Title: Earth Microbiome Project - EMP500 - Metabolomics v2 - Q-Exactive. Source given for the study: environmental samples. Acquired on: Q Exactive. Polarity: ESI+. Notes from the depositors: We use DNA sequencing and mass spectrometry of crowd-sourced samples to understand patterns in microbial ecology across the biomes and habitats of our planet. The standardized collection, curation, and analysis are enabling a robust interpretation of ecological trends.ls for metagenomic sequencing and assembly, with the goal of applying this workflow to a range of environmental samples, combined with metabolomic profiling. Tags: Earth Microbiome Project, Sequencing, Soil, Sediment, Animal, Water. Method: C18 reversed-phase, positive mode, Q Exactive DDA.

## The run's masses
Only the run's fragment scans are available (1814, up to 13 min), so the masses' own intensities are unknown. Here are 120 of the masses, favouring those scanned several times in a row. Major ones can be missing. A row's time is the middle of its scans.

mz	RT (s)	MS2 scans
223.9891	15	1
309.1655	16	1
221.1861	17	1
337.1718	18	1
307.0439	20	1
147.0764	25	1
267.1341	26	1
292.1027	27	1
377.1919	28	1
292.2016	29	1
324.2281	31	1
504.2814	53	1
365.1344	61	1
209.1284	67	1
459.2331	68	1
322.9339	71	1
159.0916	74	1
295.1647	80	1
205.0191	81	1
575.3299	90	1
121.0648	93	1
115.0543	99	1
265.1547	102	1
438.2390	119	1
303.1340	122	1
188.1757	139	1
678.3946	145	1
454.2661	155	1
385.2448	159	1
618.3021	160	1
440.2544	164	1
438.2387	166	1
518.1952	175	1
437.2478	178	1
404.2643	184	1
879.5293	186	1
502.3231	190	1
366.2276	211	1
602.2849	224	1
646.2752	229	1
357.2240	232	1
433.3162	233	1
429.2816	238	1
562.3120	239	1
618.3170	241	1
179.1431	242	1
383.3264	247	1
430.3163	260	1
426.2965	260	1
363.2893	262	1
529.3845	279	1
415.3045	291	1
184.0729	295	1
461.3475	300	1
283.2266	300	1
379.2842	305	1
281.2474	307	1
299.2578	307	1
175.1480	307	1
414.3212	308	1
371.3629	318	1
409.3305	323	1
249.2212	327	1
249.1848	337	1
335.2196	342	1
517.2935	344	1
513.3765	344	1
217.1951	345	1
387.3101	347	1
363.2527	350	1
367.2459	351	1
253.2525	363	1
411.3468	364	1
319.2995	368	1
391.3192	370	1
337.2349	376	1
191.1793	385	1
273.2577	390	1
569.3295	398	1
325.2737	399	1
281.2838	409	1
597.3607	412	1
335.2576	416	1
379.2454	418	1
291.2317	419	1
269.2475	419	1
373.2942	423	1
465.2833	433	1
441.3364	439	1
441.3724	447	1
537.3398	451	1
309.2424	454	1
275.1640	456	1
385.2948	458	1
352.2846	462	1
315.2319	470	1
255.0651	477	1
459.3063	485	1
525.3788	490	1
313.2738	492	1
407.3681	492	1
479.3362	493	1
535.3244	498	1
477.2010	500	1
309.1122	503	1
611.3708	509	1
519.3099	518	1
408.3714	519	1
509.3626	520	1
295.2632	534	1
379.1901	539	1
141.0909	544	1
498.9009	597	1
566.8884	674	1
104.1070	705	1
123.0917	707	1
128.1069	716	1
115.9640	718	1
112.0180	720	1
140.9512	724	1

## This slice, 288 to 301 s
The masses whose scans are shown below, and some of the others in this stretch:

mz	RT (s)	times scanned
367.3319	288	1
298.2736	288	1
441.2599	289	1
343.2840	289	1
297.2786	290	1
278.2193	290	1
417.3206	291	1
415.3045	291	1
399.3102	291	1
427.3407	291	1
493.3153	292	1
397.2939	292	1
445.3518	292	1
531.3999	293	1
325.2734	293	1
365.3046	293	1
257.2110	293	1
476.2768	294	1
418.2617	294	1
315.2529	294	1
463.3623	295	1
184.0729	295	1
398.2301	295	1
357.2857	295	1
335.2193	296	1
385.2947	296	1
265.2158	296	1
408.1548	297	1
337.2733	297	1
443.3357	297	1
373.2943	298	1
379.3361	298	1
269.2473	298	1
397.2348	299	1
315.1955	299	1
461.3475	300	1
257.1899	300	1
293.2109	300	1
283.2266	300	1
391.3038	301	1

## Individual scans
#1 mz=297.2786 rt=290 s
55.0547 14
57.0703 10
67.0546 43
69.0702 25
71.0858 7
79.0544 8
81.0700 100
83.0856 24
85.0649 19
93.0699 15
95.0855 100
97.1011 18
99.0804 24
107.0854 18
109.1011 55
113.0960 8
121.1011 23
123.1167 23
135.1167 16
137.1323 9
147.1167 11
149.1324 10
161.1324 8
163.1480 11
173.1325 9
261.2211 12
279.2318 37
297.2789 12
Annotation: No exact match. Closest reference: FA 18:3 methyl ester ([M+H]+ 293.2475), shifted by +4.0313 (+H4). That gives C19H36O2 ([M+H]+). Probably four more hydrogens; the site is not known. The formula is firmer than the structure.
Assigned peaks:
  297.2789 precursor
  163.1480 C12H19+
  161.1324 C12H17+
  149.1324 C11H17+
  147.1167 C11H15+
  137.1323 C10H17+
  123.1167 C9H15+
  109.1011 C8H13+
  107.0854 C8H11+
  99.0804 C6H11O+
  97.1011 C7H13+
  95.0855 C7H11+
  93.0699 C7H9+
  85.0649 C5H9O+
  83.0856 C6H11+
  81.0700 C6H9+
  79.0544 C6H7+
  71.0858 C5H11+
  69.0702 C5H9+
  67.0546 C5H7+
  57.0703 C4H9+
  55.0547 C4H7+

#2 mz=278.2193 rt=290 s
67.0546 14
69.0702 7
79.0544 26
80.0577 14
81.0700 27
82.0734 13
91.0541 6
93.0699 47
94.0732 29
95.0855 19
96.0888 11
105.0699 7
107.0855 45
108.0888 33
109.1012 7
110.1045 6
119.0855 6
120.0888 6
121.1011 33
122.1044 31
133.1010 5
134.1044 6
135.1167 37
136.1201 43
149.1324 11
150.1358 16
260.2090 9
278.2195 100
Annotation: Ion formula C18H29O2+; adduct and structure open. Class: Fatty Acyls. The selected precursor is its M+1 isotope peak.

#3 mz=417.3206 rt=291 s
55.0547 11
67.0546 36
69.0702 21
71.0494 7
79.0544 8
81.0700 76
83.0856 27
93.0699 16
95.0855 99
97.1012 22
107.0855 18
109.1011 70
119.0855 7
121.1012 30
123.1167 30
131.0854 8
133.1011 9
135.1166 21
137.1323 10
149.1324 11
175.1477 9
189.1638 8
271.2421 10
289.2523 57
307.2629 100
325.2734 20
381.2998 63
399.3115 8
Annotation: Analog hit: MG 16:1 | [M+H]+ | delta +88.0524 | +C4H8O2. Ion C23H45O6+, neutral C23H44O6. The formula is firmer than the structure.
Assigned peaks:
  325.2734 C20H37O3+ loss of C3H8O3
  307.2629 C20H35O2+
  149.1324 C11H17+
  137.1323 C10H17+
  123.1167 C9H15+
  119.0855 C9H11+
  109.1011 C8H13+
  107.0855 C8H11+
  97.1012 C7H13+
  95.0855 C7H11+
  93.0699 C7H9+
  83.0856 C6H11+
  81.0700 C6H9+
  79.0544 C6H7+
  69.0702 C5H9+
  67.0546 C5H7+
  55.0547 C4H7+

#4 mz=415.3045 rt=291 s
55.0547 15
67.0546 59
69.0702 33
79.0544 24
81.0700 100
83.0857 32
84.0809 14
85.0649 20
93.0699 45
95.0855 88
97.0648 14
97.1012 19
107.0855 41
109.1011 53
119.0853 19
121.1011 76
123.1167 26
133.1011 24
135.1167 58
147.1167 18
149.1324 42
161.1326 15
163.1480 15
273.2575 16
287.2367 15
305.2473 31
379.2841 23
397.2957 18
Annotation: Precursor loses 2 H2O to 379.2841. Fragments with one fitting formula: 163.1480 C12H19+, 161.1326 C12H17+, 149.1324 C11H17+, 147.1167 C11H15+, 133.1011 C10H13+, 123.1167 C9H15+, 119.0853 C9H11+, 109.1011 C8H13+, 107.0855 C8H11+, 97.1012 C7H13+, 97.0648 C6H9O+, 95.0855 C7H11+, 93.0699 C7H9+, 85.0649 C5H9O+, 84.0809 C5H10N+, 83.0857 C6H11+, 81.0700 C6H9+, 79.0544 C6H7+, 69.0702 C5H9+, 67.0546 C5H7+, 55.0547 C4H7+.

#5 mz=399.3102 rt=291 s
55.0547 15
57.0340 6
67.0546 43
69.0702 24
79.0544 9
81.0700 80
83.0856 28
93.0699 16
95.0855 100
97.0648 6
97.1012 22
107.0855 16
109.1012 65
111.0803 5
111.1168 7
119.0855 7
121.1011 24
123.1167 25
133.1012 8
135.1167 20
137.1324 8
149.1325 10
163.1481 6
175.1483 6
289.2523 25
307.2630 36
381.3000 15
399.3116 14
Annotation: Appears at about the same time as scan 3, and the two masses fit one molecule, C23H44O6, as [M+H]+ there and [M+H-H2O]+ here. So this ion is probably C23H43O5+.
Assigned peaks:
  399.3116 precursor
  381.3000 C23H41O4+ loss of H2O
  307.2630 C20H35O2+ loss of C3H8O3
  289.2523 C20H33O+
  163.1481 C12H19+
  149.1325 C11H17+
  137.1324 C10H17+
  123.1167 C9H15+
  111.1168 C8H15+
  111.0803 C7H11O+
  109.1012 C8H13+
  107.0855 C8H11+
  97.1012 C7H13+
  97.0648 C6H9O+
  95.0855 C7H11+
  93.0699 C7H9+
  83.0856 C6H11+
  81.0700 C6H9+
  79.0544 C6H7+
  69.0702 C5H9+
  67.0546 C5H7+
  57.0340 C3H5O+
  55.0547 C4H7+

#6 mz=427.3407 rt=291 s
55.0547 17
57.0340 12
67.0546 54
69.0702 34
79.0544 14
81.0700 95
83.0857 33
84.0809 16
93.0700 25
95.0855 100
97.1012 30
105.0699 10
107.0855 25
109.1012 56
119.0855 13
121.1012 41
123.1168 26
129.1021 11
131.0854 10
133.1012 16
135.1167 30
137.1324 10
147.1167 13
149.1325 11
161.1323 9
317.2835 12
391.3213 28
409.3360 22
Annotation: Fragments with one fitting formula: 161.1323 C12H17+, 149.1325 C11H17+, 147.1167 C11H15+, 137.1324 C10H17+, 133.1012 C10H13+, 131.0854 C10H11+, 129.1021 C6H13N2O+, 123.1168 C9H15+, 119.0855 C9H11+, 109.1012 C8H13+, 107.0855 C8H11+, 105.0699 C8H9+, 97.1012 C7H13+, 95.0855 C7H11+, 93.0700 C7H9+, 84.0809 C5H10N+, 83.0857 C6H11+, 81.0700 C6H9+, 79.0544 C6H7+, 69.0702 C5H9+, 67.0546 C5H7+, 57.0340 C3H5O+, 55.0547 C4H7+. Often a marker: 84.0809 (lysine or pipecolate immonium); isomers are possible.

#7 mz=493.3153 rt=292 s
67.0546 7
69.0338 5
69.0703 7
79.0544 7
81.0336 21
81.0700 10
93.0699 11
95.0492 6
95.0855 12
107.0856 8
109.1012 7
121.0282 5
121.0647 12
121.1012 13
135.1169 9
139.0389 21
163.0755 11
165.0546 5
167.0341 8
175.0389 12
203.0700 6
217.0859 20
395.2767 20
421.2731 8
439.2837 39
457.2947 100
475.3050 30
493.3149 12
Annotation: Ion formula C28H45O7+; adduct and structure open.
Assigned peaks:
  493.3149 precursor
  475.3050 C28H43O6+ loss of H2O
  457.2947 C28H41O5+ loss of 2 H2O
  439.2837 C28H39O4+ loss of 3 H2O
  421.2731 C28H37O3+
  217.0859 C13H13O3+
  203.0700 C12H11O3+
  175.0389 C10H7O3+
  167.0341 C8H7O4+
  165.0546 C9H9O3+
  163.0755 C10H11O2+
  139.0389 C7H7O3+
  121.0647 C8H9O+
  121.0282 C7H5O2+
  109.1012 C8H13+
  107.0856 C8H11+
  95.0855 C7H11+
  95.0492 C6H7O+
  93.0699 C7H9+
  81.0700 C6H9+
  81.0336 C5H5O+
  79.0544 C6H7+
  69.0703 C5H9+
  69.0338 C4H5O+
  67.0546 C5H7+

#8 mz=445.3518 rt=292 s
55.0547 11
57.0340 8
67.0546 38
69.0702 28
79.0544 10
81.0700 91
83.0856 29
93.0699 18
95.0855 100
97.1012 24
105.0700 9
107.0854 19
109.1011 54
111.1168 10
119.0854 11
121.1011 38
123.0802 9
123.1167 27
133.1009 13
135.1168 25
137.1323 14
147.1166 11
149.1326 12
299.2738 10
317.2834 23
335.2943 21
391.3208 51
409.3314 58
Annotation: C25H49O6+; most likely C25H48O6 as [M+H]+. No structure assigned.
Assigned peaks:
  409.3314 C25H45O4+ loss of 2 H2O
  391.3208 C25H43O3+ loss of 3 H2O
  335.2943 C22H39O2+
  317.2834 C22H37O+
  299.2738 C22H35+
  149.1326 C11H17+
  147.1166 C11H15+
  137.1323 C10H17+
  133.1009 C10H13+
  123.1167 C9H15+
  123.0802 C8H11O+
  119.0854 C9H11+
  111.1168 C8H15+
  109.1011 C8H13+
  107.0854 C8H11+
  105.0700 C8H9+
  97.1012 C7H13+
  95.0855 C7H11+
  93.0699 C7H9+
  83.0856 C6H11+
  81.0700 C6H9+
  79.0544 C6H7+
  69.0702 C5H9+
  67.0546 C5H7+
  57.0340 C3H5O+
  55.0547 C4H7+

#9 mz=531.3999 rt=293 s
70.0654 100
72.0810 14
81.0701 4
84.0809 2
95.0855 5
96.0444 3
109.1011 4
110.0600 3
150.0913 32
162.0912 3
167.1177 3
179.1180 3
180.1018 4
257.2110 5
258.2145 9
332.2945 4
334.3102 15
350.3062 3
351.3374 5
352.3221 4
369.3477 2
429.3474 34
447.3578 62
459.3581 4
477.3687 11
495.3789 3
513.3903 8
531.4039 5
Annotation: Best ion formula, uncertain: C28H55N2O7+.
Assigned peaks:
  531.4039 precursor
  513.3903 C28H53N2O6+ loss of H2O
  477.3687 C28H49N2O4+ loss of 3 H2O
  459.3581 C28H47N2O3+
  447.3578 C27H47N2O3+
  429.3474 C27H45N2O2+
  351.3374 C22H43N2O+
  334.3102 C22H40NO+
  257.2110 C15H29O3+
  150.0913 C9H12NO+
  95.0855 C7H11+
  81.0701 C6H9+
  72.0810 C4H10N+
  70.0654 C4H8N+

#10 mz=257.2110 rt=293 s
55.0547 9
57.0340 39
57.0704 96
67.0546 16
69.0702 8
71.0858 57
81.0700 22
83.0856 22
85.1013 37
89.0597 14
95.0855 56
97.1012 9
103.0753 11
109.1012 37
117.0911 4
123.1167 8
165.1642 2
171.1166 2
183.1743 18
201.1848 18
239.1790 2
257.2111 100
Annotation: Ion formula C15H29O3+; adduct and structure open. Class: Glycerolipids.
Assigned peaks:
  257.2111 precursor
  201.1848 C12H25O2+ loss of C3H4O
  183.1743 C12H23O+ loss of C3H6O2
  123.1167 C9H15+
  117.0911 C6H13O2+
  109.1012 C8H13+
  103.0753 C5H11O2+
  97.1012 C7H13+
  95.0855 C7H11+
  85.1013 C6H13+
  83.0856 C6H11+
  81.0700 C6H9+
  71.0858 C5H11+
  69.0702 C5H9+
  67.0546 C5H7+
  57.0704 C4H9+
  57.0340 C3H5O+
  55.0547 C4H7+

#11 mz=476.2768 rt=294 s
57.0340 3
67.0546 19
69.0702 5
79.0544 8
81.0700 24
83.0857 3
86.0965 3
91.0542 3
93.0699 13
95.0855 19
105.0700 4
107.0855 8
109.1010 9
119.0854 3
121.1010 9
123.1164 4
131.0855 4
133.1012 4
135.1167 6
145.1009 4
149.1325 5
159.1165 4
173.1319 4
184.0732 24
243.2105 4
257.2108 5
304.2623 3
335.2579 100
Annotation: Ion formula C23H43NO7P+; adduct and structure open. Class: Glycerophospholipids.
Assigned peaks:
  335.2579 C21H35O3+
  257.2108 C15H29O3+
  184.0732 C5H15NO4P+
  173.1319 C13H17+
  149.1325 C11H17+
  131.0855 C10H11+
  123.1164 C9H15+
  109.1010 C8H13+
  107.0855 C8H11+
  95.0855 C7H11+
  93.0699 C7H9+
  81.0700 C6H9+
  79.0544 C6H7+
  69.0702 C5H9+
  67.0546 C5H7+

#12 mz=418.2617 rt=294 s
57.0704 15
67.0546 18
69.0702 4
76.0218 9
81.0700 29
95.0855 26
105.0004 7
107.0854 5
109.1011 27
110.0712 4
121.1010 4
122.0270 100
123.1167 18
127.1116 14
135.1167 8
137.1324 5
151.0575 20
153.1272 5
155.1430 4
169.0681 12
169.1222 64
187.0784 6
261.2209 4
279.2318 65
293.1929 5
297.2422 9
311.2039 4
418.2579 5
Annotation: C21H40NO5S+; most likely C21H39NO5S as [M+H]+. No structure assigned.
Assigned peaks:
  418.2579 precursor
  311.2039 C18H31O2S+
  297.2422 C18H33O3+
  293.1929 C18H29OS+
  279.2318 C18H31O2+
  261.2209 C18H29O+
  187.0784 C9H15O2S+
  169.1222 C10H17O2+
  169.0681 C9H13OS+
  155.1430 C10H19O+
  153.1272 C10H17O+
  151.0575 C9H11S+
  137.1324 C10H17+
  127.1116 C8H15O+
  123.1167 C9H15+
  122.0270 C3H8NO2S+
  109.1011 C8H13+
  107.0854 C8H11+
  105.0004 C3H5O2S+
  95.0855 C7H11+
  81.0700 C6H9+
  76.0218 C2H6NS+
  69.0702 C5H9+
  67.0546 C5H7+
  57.0704 C4H9+

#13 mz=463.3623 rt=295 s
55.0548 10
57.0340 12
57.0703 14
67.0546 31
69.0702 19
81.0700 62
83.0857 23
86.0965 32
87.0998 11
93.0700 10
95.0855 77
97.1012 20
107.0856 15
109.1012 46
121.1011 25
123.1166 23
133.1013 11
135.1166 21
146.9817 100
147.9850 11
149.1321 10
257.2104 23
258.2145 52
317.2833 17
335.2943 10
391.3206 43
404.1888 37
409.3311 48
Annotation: Precursor loses 3 H2O to 409.3311. Fragments with one fitting formula: 149.1321 C11H17+, 133.1013 C10H13+, 123.1166 C9H15+, 109.1012 C8H13+, 107.0856 C8H11+, 97.1012 C7H13+, 95.0855 C7H11+, 93.0700 C7H9+, 86.0965 C5H12N+, 83.0857 C6H11+, 81.0700 C6H9+, 69.0702 C5H9+, 67.0546 C5H7+, 57.0703 C4H9+. Often a marker: 86.0965 (leucine or isoleucine immonium); isomers are possible.

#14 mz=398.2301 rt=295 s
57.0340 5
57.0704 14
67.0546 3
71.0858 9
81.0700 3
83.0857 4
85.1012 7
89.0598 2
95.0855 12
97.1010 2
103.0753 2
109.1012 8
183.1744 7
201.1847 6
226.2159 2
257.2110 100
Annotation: LPE 12:0, C17H36NO7P, [M+H]+; lysophosphatidylethanolamine by its class-specific fragments. The spectrum gives chain length, not branching or attachment site.
Assigned peaks:
  257.2110 C15H29O3+
  201.1847 C12H25O2+
  183.1744 C12H23O+
  109.1012 C8H13+
  95.0855 C7H11+
  85.1012 C6H13+
  71.0858 C5H11+
  57.0704 C4H9+
  57.0340 C3H5O+

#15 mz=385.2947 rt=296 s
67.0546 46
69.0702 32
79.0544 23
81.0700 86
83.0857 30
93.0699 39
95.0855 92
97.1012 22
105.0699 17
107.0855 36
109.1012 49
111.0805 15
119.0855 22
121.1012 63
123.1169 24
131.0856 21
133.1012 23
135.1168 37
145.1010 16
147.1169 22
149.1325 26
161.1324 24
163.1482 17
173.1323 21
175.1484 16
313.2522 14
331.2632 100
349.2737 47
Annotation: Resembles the [M+H]+ spectrum of FA 18:2;O (m/z 297.2424); the precursor differs by +C4H8O2. Likely C22H40O5, observed as [M+H]+. The link is tentative.
Assigned peaks:
  349.2737 C22H37O3+ loss of 2 H2O
  331.2632 C22H35O2+ loss of 3 H2O
  173.1323 C13H17+
  163.1482 C12H19+
  161.1324 C12H17+
  149.1325 C11H17+
  147.1169 C11H15+
  145.1010 C11H13+
  133.1012 C10H13+
  131.0856 C10H11+
  123.1169 C9H15+
  119.0855 C9H11+
  111.0805 C7H11O+
  109.1012 C8H13+
  107.0855 C8H11+
  105.0699 C8H9+
  97.1012 C7H13+
  95.0855 C7H11+
  93.0699 C7H9+
  83.0857 C6H11+
  81.0700 C6H9+
  79.0544 C6H7+
  69.0702 C5H9+
  67.0546 C5H7+

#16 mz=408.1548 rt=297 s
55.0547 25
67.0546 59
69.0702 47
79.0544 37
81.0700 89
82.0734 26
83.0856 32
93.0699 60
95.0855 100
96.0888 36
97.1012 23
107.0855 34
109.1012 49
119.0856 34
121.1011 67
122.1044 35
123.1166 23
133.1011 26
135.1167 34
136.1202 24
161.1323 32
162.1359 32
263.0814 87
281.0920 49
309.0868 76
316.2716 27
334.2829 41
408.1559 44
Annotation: Tentative formulas, best first: C22H22N3O5+ 0.53. The first would be C22H21N3O5 as [M+H]+. Assuming C22H22N3O5+: fragments: 309.0868 C17H13N2O4+, 281.0920 C16H13N2O3+, 263.0814 C16H11N2O2+, 161.1323 C12H17+, 133.1011 C10H13+, 123.1166 C9H15+, 119.0856 C9H11+, 109.1012 C8H13+, 107.0855 C8H11+, 97.1012 C7H13+, 95.0855 C7H11+, 93.0699 C7H9+, 83.0856 C6H11+, 81.0700 C6H9+, 79.0544 C6H7+, 69.0702 C5H9+, 67.0546 C5H7+, 55.0547 C4H7+.

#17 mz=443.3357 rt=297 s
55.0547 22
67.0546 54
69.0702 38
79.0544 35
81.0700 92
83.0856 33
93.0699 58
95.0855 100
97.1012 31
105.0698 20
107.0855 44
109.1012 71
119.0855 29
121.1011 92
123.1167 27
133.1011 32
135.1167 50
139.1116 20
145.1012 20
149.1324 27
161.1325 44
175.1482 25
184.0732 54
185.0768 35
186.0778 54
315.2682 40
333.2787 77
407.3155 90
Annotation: Formula C25H46O6 ([M+H]+), rings plus double bonds: 3. No structure assigned.
Assigned peaks:
  407.3155 C25H43O4+ loss of 2 H2O
  333.2787 C22H37O2+
  315.2682 C22H35O+
  175.1482 C13H19+
  161.1325 C12H17+
  149.1324 C11H17+
  145.1012 C11H13+
  139.1116 C9H15O+
  133.1011 C10H13+
  123.1167 C9H15+
  119.0855 C9H11+
  109.1012 C8H13+
  107.0855 C8H11+
  105.0698 C8H9+
  97.1012 C7H13+
  95.0855 C7H11+
  93.0699 C7H9+
  83.0856 C6H11+
  81.0700 C6H9+
  79.0544 C6H7+
  69.0702 C5H9+
  67.0546 C5H7+
  55.0547 C4H7+

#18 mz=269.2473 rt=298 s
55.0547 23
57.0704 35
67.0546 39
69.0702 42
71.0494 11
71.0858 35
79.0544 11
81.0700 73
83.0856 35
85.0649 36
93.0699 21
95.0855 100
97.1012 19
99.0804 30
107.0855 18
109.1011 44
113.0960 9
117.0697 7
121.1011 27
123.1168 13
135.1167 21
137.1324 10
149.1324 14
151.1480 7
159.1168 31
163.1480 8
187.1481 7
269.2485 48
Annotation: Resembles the [M+H]+ spectrum of FA 18:2;O (m/z 297.2424); the precursor differs by -CO. Ion C17H33O2+, neutral C17H32O2. The link is tentative.
Assigned peaks:
  269.2485 precursor
  137.1324 C10H17+
  123.1168 C9H15+
  109.1011 C8H13+
  107.0855 C8H11+
  99.0804 C6H11O+
  97.1012 C7H13+
  95.0855 C7H11+
  93.0699 C7H9+
  85.0649 C5H9O+
  83.0856 C6H11+
  81.0700 C6H9+
  79.0544 C6H7+
  71.0858 C5H11+
  71.0494 C4H7O+
  69.0702 C5H9+
  67.0546 C5H7+
  57.0704 C4H9+
  55.0547 C4H7+

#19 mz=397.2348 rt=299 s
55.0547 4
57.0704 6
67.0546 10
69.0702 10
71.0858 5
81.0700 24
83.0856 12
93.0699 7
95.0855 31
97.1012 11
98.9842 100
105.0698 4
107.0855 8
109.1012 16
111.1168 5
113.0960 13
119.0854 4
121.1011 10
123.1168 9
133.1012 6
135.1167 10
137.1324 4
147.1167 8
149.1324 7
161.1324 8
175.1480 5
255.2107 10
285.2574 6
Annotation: Best ion formula, uncertain: C23H34NaO4+. This ion alone may not settle the call.
Assigned peaks:
  285.2574 C21H33+
  255.2107 C19H27+
  175.1480 C13H19+
  161.1324 C12H17+
  149.1324 C11H17+
  147.1167 C11H15+
  133.1012 C10H13+
  123.1168 C9H15+
  119.0854 C9H11+
  113.0960 C7H13O+
  111.1168 C8H15+
  109.1012 C8H13+
  107.0855 C8H11+
  97.1012 C7H13+
  95.0855 C7H11+
  93.0699 C7H9+
  83.0856 C6H11+
  81.0700 C6H9+
  71.0858 C5H11+
  69.0702 C5H9+
  67.0546 C5H7+
  57.0704 C4H9+
  55.0547 C4H7+

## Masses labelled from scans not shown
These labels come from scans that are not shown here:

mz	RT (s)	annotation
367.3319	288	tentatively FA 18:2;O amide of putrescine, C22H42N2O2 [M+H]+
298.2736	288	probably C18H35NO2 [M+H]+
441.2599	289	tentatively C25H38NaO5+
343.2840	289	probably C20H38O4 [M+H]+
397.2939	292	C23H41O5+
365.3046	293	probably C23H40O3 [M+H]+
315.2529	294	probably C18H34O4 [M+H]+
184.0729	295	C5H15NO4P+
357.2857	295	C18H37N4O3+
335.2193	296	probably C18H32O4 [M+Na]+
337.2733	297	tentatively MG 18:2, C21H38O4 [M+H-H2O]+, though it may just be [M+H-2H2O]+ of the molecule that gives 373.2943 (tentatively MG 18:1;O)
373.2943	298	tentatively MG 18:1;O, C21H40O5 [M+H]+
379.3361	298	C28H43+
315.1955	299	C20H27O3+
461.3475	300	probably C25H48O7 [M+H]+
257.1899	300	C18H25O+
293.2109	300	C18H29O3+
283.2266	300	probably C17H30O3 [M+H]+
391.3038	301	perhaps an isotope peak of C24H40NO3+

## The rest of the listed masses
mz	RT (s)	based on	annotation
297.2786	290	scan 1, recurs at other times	probably C19H36O2 [M+H]+ (perhaps background, or a peak's tail)
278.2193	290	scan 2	perhaps an isotope peak of C18H29O2+
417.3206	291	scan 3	probably C23H44O6 [M+H]+
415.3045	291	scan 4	no label
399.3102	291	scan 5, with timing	probably [M+H-H2O]+ of the molecule that gives 417.3206 (C23H44O6)
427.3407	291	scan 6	no label
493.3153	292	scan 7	C28H45O7+
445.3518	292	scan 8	probably C25H48O6 [M+H]+
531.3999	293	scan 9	tentatively C28H55N2O7+
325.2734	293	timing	probably [M+H-H2O]+ of the molecule that gives 343.2840 (C20H38O4)
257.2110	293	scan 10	C15H29O3+
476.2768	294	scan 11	C23H43NO7P+
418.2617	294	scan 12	probably C21H39NO5S [M+H]+
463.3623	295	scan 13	no label
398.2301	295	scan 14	LPE 12:0, C17H36NO7P [M+H]+
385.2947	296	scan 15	probably C22H40O5 [M+H]+, in a PEG-type series, so probably a contaminant
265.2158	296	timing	probably [M+H-H2O]+ of the molecule that gives 283.2266 (C17H30O3)
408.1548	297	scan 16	no label
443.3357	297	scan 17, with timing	probably [M+H-H2O]+ of the molecule that gives 461.3475 (C25H48O7)
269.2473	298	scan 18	probably C17H32O2 [M+H]+
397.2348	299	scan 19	tentatively C23H34NaO4+

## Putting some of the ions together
- At 289 s, 2 masses probably come from one molecule, C20H38O4: 343.2840 [M+H]+ and 325.2734 [M+H-H2O]+.
- At 291 s, 2 masses probably come from one molecule, C23H44O6: 417.3206 [M+H]+ and 399.3102 [M+H-H2O]+.
- At 300 s, 2 masses probably come from one molecule, C25H48O7: 461.3475 [M+H]+ and 443.3357 [M+H-H2O]+.
- At 300 s, 2 masses probably come from one molecule, C17H30O3: 283.2266 [M+H]+ and 265.2158 [M+H-H2O]+.